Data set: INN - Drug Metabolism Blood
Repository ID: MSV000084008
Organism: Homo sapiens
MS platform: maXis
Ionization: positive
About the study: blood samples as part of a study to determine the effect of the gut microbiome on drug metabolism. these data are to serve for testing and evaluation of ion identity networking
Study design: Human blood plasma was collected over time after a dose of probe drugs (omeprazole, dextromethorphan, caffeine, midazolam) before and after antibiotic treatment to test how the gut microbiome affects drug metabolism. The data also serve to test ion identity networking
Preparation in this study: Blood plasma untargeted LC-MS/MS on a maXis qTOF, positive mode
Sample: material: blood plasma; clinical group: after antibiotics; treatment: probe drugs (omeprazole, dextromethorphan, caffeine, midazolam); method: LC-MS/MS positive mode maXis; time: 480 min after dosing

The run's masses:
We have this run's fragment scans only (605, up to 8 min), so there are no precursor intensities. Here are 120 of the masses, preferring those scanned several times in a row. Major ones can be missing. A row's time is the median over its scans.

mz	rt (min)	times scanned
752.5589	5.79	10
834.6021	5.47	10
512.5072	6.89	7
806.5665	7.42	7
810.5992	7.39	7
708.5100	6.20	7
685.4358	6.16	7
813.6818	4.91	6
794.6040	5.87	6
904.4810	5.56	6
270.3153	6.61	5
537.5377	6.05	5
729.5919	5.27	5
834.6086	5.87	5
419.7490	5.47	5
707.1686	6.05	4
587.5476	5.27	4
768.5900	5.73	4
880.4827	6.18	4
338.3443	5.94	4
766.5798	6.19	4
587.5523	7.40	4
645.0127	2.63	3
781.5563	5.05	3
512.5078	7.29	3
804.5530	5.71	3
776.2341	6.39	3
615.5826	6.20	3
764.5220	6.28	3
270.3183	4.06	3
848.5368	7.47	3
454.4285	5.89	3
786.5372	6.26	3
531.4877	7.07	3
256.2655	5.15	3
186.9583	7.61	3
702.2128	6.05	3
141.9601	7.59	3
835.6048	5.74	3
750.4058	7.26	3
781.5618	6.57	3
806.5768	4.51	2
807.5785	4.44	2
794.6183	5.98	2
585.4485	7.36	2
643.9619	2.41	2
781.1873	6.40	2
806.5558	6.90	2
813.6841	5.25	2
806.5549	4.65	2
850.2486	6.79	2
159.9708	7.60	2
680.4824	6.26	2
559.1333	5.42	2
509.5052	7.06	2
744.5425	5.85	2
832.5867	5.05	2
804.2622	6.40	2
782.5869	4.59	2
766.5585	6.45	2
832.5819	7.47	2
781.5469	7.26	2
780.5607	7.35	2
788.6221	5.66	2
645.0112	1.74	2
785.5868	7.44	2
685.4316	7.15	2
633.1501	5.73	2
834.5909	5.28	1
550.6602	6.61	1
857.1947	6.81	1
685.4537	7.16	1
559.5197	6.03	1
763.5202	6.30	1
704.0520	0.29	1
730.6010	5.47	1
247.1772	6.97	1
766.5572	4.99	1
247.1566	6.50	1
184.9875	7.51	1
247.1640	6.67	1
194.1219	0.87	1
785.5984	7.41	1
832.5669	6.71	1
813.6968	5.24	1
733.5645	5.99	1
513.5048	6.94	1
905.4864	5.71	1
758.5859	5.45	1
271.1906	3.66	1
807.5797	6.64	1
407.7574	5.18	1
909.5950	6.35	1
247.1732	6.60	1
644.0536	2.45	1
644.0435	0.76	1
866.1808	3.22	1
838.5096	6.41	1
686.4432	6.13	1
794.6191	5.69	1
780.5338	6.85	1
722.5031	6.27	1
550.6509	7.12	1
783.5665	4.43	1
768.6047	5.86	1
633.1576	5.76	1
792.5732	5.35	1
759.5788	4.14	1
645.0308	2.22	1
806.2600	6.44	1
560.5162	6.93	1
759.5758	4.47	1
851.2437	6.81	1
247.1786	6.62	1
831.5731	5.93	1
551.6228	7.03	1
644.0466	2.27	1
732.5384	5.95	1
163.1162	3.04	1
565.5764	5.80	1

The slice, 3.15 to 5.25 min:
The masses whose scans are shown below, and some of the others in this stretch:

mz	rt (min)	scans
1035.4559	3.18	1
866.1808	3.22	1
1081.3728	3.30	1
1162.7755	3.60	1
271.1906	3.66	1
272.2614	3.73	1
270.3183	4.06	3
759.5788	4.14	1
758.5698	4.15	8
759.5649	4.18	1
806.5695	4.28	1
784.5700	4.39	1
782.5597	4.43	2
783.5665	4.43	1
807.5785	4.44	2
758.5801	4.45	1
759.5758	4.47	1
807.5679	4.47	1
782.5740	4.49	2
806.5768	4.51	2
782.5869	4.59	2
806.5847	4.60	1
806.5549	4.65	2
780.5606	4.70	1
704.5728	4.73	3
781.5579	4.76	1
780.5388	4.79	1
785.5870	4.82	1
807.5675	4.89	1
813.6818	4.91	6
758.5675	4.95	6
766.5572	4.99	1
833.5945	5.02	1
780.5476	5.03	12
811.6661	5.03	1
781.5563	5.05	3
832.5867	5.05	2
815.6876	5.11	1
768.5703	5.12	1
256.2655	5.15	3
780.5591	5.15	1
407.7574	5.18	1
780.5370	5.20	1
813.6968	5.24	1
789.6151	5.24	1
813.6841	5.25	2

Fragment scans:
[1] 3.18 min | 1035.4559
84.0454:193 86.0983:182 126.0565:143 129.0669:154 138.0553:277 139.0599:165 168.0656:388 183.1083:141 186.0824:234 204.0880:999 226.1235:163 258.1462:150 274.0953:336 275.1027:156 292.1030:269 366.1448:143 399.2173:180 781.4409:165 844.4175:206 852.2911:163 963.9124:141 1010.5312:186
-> No formula scored well. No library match.

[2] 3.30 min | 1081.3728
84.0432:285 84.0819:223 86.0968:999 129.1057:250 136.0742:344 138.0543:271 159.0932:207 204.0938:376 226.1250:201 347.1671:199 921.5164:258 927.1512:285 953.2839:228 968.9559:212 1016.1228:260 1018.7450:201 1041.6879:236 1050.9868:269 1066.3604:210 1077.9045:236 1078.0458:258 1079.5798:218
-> No formula scored well. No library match.

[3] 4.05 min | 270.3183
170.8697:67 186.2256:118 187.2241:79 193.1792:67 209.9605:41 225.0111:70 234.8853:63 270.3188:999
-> Composition C18H40N+; not identified further. A better scan would help confirm this.

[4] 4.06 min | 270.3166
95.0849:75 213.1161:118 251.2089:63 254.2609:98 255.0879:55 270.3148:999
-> Best ion formula, uncertain: C18H40N+.

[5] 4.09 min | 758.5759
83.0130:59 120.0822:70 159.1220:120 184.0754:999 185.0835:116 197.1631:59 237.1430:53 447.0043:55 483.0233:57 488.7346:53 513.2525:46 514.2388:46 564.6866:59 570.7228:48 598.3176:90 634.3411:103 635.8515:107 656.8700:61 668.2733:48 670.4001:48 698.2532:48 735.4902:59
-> Probably PC 34:2, C42H80NO8P, as [M+H]+. A better scan would help confirm this.
Peak formulas, by exact mass: 83.0130 C4H3O2+ | 120.0822 C8H10N+

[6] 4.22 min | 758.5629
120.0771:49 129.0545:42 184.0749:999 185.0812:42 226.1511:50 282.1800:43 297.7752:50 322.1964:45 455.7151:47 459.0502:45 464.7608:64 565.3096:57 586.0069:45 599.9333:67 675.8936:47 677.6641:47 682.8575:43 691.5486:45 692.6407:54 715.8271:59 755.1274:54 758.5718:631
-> Probably PC 34:2, C42H80NO8P, as [M+H]+.
Peak formulas, by exact mass: 129.0545 C6H9O3+ | 282.1800 C12H29NO4P+ | 758.5718 C42H81NO8P+ precursor

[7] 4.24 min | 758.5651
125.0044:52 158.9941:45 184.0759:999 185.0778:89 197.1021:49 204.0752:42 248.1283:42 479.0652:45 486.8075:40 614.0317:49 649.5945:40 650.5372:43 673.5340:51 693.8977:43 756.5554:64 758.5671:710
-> Probably PC 34:2, C42H80NO8P, as [M+H]+.
Peak formulas, by exact mass: 184.0759 C12H10NO+ | 248.1283 C14H18NO3+ | 758.5671 C42H81NO8P+ precursor

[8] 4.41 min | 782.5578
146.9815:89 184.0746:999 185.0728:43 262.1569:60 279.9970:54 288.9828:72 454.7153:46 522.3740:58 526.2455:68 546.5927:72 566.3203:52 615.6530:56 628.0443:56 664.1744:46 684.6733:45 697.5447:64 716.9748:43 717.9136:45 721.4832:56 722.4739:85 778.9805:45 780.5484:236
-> Best ion formula, uncertain: C42H82NNaO8P+. Likely class: Glycerophospholipids. This ion alone may not settle the call.
Peak formulas, by exact mass: 146.9815 C2H5NaO4P+ | 546.5927 C38H76N+

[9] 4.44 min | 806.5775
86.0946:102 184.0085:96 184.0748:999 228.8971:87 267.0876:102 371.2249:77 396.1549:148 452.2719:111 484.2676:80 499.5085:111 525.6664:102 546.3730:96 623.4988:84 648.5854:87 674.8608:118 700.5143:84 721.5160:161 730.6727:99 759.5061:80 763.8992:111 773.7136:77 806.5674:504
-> Tentatively the lipid PC 38:6 (C46H80NO8P, [M+H]+). A better scan would help confirm this.
Peak formulas, by exact mass: 86.0946 C5H12N+ | 452.2719 C21H43NO7P+ | 499.5085 C32H67O3+ | 721.5160 C42H74O7P+ (loss of C4H7NO) | 806.5674 C46H81NO8P+ precursor

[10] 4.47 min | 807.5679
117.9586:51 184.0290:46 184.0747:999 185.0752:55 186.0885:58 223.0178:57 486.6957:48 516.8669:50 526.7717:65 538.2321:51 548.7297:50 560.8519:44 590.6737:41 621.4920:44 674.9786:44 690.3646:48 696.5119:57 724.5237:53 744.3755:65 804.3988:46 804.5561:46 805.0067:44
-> Tentatively the lipid PC 38:6 (C46H80NO8P, [M+H]+). What was isolated is the M+1 isotope of that ion.

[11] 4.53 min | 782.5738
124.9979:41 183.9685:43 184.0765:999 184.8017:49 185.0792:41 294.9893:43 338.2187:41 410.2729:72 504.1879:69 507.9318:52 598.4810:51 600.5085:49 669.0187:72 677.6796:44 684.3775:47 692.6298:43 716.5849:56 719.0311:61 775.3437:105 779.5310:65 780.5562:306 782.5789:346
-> Best ion formula, uncertain: C42H82NNaO8P+. Likely class: Glycerophospholipids.
Peak formulas, by exact mass: 184.0765 C12H10NO+

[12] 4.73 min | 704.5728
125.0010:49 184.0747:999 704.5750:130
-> Tentatively the lipid SM 33:2;O2 (C38H75N2O6P, [M+NH4]+).
Peak formulas, by exact mass: 125.0010 C2H6O4P+ | 704.5750 C38H79N3O6P+ precursor

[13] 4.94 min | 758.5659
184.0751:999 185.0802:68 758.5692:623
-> Probably PC 34:2, C42H80NO8P, as [M+H]+. A better scan would help confirm this.

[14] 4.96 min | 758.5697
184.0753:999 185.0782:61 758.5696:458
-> Tentatively the lipid PC 34:2 (C42H80NO8P, [M+H]+).

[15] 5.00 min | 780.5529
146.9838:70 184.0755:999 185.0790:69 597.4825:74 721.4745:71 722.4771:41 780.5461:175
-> Best ion formula, uncertain: C42H80NNaO8P+. Likely class: Glycerophospholipids.
Peak formulas, by exact mass: 146.9838 C4H4O4P+ | 721.4745 C39H71NaO8P+ (loss of C3H9N) | 722.4771 C38H70NNaO8P+ (loss of C4H10) | 780.5461 C42H80NNaO8P+ precursor

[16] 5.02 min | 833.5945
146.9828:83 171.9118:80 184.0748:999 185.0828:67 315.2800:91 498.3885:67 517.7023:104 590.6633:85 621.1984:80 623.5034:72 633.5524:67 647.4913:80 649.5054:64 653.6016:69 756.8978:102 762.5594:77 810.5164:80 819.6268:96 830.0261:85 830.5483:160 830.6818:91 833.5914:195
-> Tentatively the lipid PC 40:7 (C48H82NO8P, [M+H]+). What was isolated is the M+1 isotope of that ion.

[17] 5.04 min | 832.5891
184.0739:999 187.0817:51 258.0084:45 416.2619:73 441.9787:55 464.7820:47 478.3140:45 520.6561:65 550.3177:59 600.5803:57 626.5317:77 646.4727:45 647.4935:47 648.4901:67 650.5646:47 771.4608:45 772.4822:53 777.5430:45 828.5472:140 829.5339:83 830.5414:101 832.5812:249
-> Best ion formula, uncertain: C47H88KNO6P+. This ion alone may not settle the call.
Peak formulas, by exact mass: 646.4727 C37H70KNO3P+

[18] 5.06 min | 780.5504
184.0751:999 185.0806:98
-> Likely formula C44H78NO8P ([M+H]+, ion C44H79NO8P+). A better scan would help confirm this.

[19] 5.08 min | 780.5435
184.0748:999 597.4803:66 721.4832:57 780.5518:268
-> Best ion formula, uncertain: C42H80NNaO8P+. This ion alone may not settle the call.
Peak formulas, by exact mass: 721.4832 C39H71NaO8P+ (loss of C3H9N)

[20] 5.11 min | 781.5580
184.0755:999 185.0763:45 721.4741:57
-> Probably PC 36:5, C44H78NO8P, as [M+H]+. What was isolated is the M+1 isotope of that ion.

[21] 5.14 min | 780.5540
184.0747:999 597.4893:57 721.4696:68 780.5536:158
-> Best ion formula, uncertain: C42H80NNaO8P+. Likely class: Glycerophospholipids.
Peak formulas, by exact mass: 721.4696 C39H71NaO8P+ (loss of C3H9N) | 780.5536 C42H80NNaO8P+ precursor

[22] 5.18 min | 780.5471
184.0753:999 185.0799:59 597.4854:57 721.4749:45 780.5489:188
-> Best ion formula, uncertain: C44H79NO8P+. A better scan would help confirm this.
Peak formulas, by exact mass: 721.4749 C41H70O8P+ (loss of C3H9N)

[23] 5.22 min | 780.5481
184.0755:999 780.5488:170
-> Likely formula C44H78NO8P ([M+H]+, ion C44H79NO8P+). Likely class: Glycerophospholipids. A better scan would help confirm this.

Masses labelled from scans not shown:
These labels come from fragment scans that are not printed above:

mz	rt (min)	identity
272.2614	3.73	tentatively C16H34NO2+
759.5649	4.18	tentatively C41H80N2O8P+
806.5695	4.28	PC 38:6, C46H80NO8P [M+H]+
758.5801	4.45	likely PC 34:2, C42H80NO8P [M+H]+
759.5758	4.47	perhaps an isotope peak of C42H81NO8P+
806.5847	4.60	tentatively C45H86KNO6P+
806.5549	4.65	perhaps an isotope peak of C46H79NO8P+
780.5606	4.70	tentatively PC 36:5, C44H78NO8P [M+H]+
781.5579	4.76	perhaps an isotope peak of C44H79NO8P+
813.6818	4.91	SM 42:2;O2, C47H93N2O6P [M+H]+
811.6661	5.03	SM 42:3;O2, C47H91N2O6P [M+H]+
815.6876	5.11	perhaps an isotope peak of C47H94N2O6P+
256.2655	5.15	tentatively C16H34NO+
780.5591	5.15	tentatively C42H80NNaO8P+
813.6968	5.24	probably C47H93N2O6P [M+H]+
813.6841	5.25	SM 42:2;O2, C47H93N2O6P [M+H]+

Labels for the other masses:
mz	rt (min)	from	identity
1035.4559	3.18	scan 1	no label
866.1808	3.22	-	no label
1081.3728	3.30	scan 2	no label
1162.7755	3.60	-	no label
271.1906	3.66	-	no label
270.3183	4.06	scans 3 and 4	probably C18H40N+
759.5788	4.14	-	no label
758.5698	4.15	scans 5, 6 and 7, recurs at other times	likely PC 34:2, C42H80NO8P [M+H]+ (perhaps background, or a peak's tail)
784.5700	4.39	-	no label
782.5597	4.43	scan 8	tentatively C42H82NNaO8P+
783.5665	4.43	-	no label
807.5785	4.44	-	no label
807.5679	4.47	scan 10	perhaps an isotope peak of C46H81NO8P+
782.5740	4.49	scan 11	tentatively C42H82NNaO8P+
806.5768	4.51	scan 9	tentatively PC 38:6, C46H80NO8P [M+H]+
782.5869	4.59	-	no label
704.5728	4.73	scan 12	tentatively SM 33:2;O2, C38H75N2O6P [M+NH4]+
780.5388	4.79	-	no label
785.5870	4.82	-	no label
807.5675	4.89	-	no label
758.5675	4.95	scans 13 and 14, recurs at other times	likely PC 34:2, C42H80NO8P [M+H]+ (perhaps background, or a peak's tail)
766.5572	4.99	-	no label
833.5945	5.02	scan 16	perhaps an isotope peak of C48H83NO8P+
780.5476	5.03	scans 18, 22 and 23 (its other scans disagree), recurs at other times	probably C44H78NO8P [M+H]+ (perhaps background, or a peak's tail)
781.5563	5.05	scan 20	perhaps an isotope peak of C44H79NO8P+
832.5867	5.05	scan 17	tentatively C47H88KNO6P+
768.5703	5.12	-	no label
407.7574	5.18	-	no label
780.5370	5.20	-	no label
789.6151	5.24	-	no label